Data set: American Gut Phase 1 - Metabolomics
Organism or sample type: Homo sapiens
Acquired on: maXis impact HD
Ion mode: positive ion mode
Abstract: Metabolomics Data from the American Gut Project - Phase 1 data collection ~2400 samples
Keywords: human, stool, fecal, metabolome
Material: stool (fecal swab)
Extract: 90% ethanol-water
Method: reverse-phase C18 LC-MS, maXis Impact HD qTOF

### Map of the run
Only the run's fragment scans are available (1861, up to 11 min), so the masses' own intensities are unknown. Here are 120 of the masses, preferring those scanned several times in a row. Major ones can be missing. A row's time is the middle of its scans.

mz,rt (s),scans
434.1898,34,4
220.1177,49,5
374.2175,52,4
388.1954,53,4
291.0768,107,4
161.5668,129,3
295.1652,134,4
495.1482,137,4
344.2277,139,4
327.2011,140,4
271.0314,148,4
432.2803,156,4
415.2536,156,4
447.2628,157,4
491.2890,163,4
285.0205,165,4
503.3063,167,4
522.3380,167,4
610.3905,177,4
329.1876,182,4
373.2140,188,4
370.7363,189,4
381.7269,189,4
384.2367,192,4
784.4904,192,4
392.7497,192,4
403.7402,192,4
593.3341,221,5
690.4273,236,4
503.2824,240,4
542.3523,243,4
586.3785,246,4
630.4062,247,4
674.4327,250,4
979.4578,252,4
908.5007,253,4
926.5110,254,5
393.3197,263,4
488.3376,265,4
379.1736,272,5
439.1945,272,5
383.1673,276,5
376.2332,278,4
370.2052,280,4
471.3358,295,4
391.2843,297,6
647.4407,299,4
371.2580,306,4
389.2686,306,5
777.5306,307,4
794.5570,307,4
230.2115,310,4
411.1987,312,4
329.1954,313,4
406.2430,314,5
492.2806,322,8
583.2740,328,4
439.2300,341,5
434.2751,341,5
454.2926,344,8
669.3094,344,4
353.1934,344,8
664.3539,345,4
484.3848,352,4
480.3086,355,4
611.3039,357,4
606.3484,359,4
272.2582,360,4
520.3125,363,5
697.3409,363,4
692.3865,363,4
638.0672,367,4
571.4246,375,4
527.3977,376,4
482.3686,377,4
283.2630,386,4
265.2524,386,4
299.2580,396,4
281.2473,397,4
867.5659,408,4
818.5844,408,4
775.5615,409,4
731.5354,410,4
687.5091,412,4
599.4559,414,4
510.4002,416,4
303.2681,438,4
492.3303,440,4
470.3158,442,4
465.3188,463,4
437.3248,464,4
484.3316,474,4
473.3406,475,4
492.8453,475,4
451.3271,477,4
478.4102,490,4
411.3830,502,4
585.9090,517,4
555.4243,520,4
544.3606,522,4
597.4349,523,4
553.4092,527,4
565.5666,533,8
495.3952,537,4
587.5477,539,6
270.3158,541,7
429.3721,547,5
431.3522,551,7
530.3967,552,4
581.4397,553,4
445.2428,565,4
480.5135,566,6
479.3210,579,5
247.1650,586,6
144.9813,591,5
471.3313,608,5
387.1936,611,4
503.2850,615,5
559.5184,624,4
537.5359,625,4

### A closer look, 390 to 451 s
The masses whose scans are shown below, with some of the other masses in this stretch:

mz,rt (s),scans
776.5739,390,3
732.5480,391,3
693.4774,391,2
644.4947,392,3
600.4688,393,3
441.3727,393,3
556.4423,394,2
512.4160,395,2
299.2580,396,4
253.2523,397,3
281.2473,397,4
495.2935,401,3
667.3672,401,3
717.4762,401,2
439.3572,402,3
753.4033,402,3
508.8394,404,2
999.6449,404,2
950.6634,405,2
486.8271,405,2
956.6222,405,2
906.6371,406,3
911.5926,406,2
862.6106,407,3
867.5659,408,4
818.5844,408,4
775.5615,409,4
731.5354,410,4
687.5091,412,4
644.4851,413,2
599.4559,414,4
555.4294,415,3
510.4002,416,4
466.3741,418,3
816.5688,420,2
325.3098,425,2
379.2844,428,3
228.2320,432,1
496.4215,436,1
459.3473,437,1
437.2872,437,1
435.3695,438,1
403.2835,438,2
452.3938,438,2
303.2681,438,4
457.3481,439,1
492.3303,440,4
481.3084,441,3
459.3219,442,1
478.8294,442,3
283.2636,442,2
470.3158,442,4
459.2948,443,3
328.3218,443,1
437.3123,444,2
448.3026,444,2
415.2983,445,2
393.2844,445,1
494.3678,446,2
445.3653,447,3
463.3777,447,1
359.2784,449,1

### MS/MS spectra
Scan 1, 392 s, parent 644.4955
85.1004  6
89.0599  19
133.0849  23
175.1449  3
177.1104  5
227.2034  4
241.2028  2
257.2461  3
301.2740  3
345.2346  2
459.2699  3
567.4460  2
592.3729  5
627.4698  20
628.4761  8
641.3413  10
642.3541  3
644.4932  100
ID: Ion C32H70NO11+, likely [M+NH4]+ of C32H66O11; structure open. Likely class: Organooxygen compounds.
Ranked candidates for C32H66O11 [M+NH4]+: CCCCCCCCCCCCOCCOCCOCCOCCOCCOCCOCCOCCOCCOCCO (51%) | none of these (49%)
Fragment ions: 644.4932 C32H70NO11+ precursor | 627.4698 C32H67O11+ | 567.4460 C30H63O9+ | 301.2740 C18H37O3+ | 257.2461 C16H33O2+ | 89.0599 C4H9O2+ | 85.1004 C6H13+

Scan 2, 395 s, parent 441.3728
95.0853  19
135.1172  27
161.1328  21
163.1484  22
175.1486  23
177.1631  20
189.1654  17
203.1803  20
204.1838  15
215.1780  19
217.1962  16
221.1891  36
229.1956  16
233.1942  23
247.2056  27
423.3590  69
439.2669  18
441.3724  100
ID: Composition C30H49O2+; not identified further. Likely class: Prenol lipids.
Fragment ions: 441.3724 C30H49O2+ precursor | 423.3590 C30H47O+ | 247.2056 C17H27O+ | 229.1956 C17H25+ | 221.1891 C15H25O+ | 215.1780 C16H23+ | 203.1803 C15H23+ | 177.1631 C13H21+ | 175.1486 C13H19+ | 163.1484 C12H19+ | 161.1328 C12H17+ | 135.1172 C10H15+ | 95.0853 C7H11+

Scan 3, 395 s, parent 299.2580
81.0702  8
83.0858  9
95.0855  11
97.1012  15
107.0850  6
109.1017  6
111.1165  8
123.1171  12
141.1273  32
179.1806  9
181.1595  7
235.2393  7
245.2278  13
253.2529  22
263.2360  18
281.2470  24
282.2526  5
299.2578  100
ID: Composition C18H35O3+; not identified further.
Fragment ions: 299.2578 C18H35O3+ precursor | 281.2470 C18H33O2+ | 263.2360 C18H31O+ | 253.2529 C17H33O+ | 141.1273 C9H17O+ | 123.1171 C9H15+ | 111.1165 C8H15+ | 109.1017 C8H13+ | 107.0850 C8H11+ | 97.1012 C7H13+ | 95.0855 C7H11+ | 83.0858 C6H11+ | 81.0702 C6H9+

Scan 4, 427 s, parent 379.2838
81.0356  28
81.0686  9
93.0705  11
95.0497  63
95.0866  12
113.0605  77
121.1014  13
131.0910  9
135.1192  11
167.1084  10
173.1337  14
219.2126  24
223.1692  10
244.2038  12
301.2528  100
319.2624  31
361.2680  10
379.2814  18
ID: Ion C23H39O4+, likely [M+H]+ of C23H38O4; structure open.
Ranked candidates for C23H38O4 [M+H]+: Persenone A, CCCCCC=CCC=CCCCCCC=CC(=O)CC(O)COC(C)=O (18%) | C=C(CC(=O)C(C)CCCC1(C)CCCC(=CCOC(C)=O)CO1)C(C)C (4%) | none of these (78%)
Fragment ions: 379.2814 C23H39O4+ precursor | 319.2624 C21H35O2+ | 301.2528 C21H33O+ | 223.1692 C14H23O2+ | 121.1014 C9H13+ | 113.0605 C6H9O2+ | 95.0497 C6H7O+ | 93.0705 C7H9+

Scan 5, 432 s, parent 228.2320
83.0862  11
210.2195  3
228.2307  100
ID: Tentative composition C14H30NO+. This scan alone may not settle the call.
Fragment ions: 228.2307 C14H30NO+ precursor | 83.0862 C6H11+

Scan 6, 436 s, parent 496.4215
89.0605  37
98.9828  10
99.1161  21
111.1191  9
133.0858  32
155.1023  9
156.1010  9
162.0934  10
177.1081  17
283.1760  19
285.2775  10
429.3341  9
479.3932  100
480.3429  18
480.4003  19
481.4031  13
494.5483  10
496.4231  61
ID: Ion C26H58NO7+, likely [M+NH4]+ of C26H54O7; structure open.
Ranked candidates for C26H54O7 [M+NH4]+: 3,6,9,12,15,18-Hexaoxadotriacontan-1-ol, CCCCCCCCCCCCCCOCCOCCOCCOCCOCCOCCO (38%) | none of these (62%)
Fragment ions: 496.4231 C26H58NO7+ precursor | 479.3932 C26H55O7+ | 283.1760 C12H27O7+ | 156.1010 C8H14NO2+ | 99.1161 C7H15+

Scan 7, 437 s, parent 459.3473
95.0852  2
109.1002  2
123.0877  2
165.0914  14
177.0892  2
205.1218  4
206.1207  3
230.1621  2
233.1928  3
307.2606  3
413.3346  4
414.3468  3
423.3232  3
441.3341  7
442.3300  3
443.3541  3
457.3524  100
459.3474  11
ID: Composition C29H47O4+; not identified further. This scan alone may not settle the call. Some main peaks are unassigned, so the spectrum may be mixed.

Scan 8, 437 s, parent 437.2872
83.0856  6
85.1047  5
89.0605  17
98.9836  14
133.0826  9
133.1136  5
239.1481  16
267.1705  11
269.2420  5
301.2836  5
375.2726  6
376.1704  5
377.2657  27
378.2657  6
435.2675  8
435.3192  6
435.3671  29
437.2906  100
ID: Tentative composition C25H41O6+. This scan alone may not settle the call.

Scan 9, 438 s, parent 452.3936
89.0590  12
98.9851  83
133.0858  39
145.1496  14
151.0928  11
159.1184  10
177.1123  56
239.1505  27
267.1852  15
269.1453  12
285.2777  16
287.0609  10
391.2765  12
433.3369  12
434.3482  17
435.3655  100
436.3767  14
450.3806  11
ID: Composition C24H54NO6+; not identified further. This scan alone may not settle the call.

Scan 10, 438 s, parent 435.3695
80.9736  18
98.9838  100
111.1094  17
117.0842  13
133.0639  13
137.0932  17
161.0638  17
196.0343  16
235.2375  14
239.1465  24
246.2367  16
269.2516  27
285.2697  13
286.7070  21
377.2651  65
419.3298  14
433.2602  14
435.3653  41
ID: Composition C24H51O6+; not identified further. This scan alone may not settle the call. Some main peaks are unassigned, so the spectrum may be mixed.

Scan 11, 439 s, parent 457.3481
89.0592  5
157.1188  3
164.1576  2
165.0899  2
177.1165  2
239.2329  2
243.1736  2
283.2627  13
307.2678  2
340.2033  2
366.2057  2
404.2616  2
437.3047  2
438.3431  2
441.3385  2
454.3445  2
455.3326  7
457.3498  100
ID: Small ions: 89.0592 C4H9O2+. No confident formula. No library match.

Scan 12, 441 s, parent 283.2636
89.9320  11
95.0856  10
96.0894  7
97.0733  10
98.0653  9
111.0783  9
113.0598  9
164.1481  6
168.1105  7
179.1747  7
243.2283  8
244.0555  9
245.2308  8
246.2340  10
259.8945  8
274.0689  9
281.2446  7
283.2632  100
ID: Composition C18H35O2+; not identified further. This scan alone may not settle the call.

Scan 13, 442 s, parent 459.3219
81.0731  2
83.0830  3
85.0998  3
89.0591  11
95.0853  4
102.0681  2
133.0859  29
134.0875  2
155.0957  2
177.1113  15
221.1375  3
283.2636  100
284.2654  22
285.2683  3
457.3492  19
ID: Small ions: 89.0591 C4H9O2+. No confident formula. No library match.

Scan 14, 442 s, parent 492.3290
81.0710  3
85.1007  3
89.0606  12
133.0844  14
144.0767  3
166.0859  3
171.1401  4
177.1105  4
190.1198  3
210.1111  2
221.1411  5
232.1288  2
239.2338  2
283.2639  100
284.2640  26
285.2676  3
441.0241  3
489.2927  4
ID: Tentative composition C28H46NO6+. This scan alone may not settle the call.
Fragment ions: 283.2639 C18H35O2+

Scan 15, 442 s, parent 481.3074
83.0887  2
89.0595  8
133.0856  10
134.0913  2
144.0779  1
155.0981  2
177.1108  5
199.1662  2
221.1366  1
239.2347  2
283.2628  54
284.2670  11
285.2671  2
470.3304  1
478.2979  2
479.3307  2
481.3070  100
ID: Tentative composition C29H46KO3+. Another ion of the same compound would help confirm this.
Fragment ions: 481.3070 C29H46KO3+ precursor | 283.2628 C18H35O2+

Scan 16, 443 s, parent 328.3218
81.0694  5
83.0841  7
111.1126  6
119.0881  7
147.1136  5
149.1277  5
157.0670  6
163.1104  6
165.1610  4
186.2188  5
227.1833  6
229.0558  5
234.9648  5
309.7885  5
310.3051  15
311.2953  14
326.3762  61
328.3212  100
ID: Tentative composition C20H42NO2+.

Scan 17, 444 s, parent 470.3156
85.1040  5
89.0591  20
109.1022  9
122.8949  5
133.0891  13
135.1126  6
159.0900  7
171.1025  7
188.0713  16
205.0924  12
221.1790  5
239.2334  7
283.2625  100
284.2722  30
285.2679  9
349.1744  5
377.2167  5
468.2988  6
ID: Small ions: 135.1126 C5H15N2O2+, 89.0591 C4H9O2+. No confident formula. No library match.

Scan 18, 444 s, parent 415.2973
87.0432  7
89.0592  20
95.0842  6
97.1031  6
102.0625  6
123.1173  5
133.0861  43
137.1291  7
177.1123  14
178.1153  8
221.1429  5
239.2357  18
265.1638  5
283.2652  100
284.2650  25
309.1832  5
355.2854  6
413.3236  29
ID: Small ions: 89.0592 C4H9O2+, 87.0432 C4H7O2+. No confident formula. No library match.

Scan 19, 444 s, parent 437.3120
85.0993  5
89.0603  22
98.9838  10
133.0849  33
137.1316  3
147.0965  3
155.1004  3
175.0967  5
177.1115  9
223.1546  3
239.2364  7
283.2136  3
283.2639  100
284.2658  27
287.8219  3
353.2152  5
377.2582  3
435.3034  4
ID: Tentative composition C22H45O8+. This scan alone may not settle the call.
Fragment ions: 353.2152 C16H33O8+ | 283.2639 C18H35O2+ | 239.2364 C16H31O+ | 175.0967 C8H15O4+ | 89.0603 C4H9O2+

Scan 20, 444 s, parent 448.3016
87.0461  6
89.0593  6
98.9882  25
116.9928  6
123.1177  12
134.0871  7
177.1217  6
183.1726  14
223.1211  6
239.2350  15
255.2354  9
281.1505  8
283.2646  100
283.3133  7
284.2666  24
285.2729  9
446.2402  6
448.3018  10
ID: Small ions: 89.0593 C4H9O2+. No confident formula. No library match.

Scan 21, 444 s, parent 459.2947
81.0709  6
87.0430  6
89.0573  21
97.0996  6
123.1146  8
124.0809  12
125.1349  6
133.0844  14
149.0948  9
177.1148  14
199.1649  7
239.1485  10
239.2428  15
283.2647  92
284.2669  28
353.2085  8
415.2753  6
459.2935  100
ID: Tentative composition C24H43O8+.

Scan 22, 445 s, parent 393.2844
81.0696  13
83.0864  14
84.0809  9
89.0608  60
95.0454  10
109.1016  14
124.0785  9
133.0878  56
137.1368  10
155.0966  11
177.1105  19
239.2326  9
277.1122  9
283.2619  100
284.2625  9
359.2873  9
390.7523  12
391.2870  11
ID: Small ions: 109.1016 C8H13+, 84.0809 C5H10N+, 81.0696 C6H9+. No confident formula. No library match.

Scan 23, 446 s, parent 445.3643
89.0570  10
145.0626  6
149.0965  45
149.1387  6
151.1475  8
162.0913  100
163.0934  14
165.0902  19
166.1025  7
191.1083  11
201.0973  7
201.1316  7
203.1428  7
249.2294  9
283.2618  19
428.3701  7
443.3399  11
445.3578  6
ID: Tentative composition C29H49O3+. This scan alone may not settle the call.

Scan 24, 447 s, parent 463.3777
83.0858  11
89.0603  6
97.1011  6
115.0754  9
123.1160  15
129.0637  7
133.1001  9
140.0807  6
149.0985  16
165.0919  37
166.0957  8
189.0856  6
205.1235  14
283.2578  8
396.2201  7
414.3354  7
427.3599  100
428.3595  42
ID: Tentative composition C29H51O4+.

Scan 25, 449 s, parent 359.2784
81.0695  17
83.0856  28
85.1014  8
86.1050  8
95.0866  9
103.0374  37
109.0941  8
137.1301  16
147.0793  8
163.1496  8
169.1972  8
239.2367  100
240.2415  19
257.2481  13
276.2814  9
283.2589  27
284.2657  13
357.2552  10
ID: Tentative composition C20H39O5+.
Ranked candidates for C20H38O5 [M+H]+: 2,3-dihydroxypropyl 2-tetradecyloxirane-2-carboxylate, CCCCCCCCCCCCCCC1(C(=O)OCC(O)CO)CO1 (7%) | (2-formyloxy-3-hydroxypropyl) hexadecanoate, CCCCCCCCCCCCCCCC(=O)OCC(CO)OC=O (4%) | CCCCCCCCCCCCCCCC(=O)OCC(C)(O)C(=O)O (in silico) (3%) | none of these (86%)
Fragment ions: 257.2481 C16H33O2+ | 239.2367 C16H31O+ | 147.0793 C10H11O+ | 85.1014 C6H13+ | 83.0856 C6H11+ | 81.0695 C6H9+

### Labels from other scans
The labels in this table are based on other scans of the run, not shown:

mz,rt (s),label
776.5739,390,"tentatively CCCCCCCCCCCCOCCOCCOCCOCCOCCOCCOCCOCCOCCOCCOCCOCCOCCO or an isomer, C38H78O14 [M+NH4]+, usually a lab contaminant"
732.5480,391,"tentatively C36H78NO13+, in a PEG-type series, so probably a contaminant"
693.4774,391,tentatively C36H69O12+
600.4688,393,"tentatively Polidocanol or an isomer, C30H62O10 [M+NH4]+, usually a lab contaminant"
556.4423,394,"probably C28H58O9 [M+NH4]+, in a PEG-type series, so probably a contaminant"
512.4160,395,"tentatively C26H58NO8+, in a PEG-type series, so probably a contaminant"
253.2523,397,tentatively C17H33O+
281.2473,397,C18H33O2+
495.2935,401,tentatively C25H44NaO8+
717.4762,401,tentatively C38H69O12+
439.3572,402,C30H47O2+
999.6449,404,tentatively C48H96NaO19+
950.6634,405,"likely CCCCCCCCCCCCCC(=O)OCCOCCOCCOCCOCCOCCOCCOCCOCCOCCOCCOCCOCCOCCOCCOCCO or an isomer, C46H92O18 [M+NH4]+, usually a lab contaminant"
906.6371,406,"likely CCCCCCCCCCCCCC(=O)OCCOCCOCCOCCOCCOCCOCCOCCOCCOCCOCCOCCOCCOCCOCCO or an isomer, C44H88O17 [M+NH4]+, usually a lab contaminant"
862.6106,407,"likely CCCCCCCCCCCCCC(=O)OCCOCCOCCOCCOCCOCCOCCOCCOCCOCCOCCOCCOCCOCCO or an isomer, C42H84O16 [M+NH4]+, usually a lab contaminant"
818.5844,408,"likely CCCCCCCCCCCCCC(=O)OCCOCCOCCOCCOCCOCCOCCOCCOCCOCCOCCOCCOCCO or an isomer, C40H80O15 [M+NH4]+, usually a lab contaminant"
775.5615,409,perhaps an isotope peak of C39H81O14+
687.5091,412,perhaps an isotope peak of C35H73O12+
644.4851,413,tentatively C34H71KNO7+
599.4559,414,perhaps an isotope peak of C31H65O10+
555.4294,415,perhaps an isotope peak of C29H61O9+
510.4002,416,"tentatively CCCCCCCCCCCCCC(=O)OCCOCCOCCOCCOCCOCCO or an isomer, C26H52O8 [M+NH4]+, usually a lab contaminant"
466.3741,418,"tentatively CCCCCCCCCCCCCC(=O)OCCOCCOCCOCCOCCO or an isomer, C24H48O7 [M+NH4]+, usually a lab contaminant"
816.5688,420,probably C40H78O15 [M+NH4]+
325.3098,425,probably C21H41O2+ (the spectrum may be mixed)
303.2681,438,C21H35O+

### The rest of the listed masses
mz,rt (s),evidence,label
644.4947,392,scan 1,"probably C32H66O11 [M+NH4]+, in a PEG-type series, so probably a contaminant"
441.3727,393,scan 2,C30H49O2+
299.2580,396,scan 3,C18H35O3+
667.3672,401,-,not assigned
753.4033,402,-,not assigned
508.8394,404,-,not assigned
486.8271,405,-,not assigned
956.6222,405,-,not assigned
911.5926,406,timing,"probably [M+Na]+ of the molecule that gives 906.6371 (C44H88O17), usually a lab contaminant"
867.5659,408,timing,"probably [M+Na]+ of the molecule that gives 862.6106 (C42H84O16), usually a lab contaminant"
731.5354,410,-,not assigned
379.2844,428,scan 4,probably C23H38O4 [M+H]+
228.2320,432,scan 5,tentatively C14H30NO+
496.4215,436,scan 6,probably C26H54O7 [M+NH4]+
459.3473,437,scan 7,probably C29H47O4+ (the spectrum may be mixed)
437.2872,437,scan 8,tentatively C25H41O6+
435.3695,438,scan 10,probably C24H51O6+ (the spectrum may be mixed)
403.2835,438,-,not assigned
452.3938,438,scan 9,probably C24H54NO6+
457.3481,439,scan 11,not assigned
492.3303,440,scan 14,tentatively C28H46NO6+
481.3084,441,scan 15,tentatively C29H46KO3+
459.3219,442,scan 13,not assigned
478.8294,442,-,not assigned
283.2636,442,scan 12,probably C18H35O2+
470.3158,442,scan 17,not assigned
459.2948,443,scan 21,tentatively C24H43O8+
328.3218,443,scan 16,tentatively C20H42NO2+
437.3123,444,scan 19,tentatively C22H45O8+
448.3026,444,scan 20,not assigned
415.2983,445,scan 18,not assigned
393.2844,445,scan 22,not assigned
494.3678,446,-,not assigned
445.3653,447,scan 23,tentatively C29H49O3+
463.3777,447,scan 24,tentatively C29H51O4+
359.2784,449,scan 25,tentatively C20H39O5+

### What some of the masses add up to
- At 406 s, 2 masses probably come from one molecule, likely CCCCCCCCCCCCCC(=O)OCCOCCOCCOCCOCCOCCOCCOCCOCCOCCOCCOCCOCCOCCOCCO or an isomer (C44H88O17), usually a lab contaminant: 906.6371 [M+NH4]+ and 911.5926 [M+Na]+.
- At 407 s, 2 masses probably come from one molecule, likely CCCCCCCCCCCCCC(=O)OCCOCCOCCOCCOCCOCCOCCOCCOCCOCCOCCOCCOCCOCCO or an isomer (C42H84O16), usually a lab contaminant: 862.6106 [M+NH4]+ and 867.5659 [M+Na]+.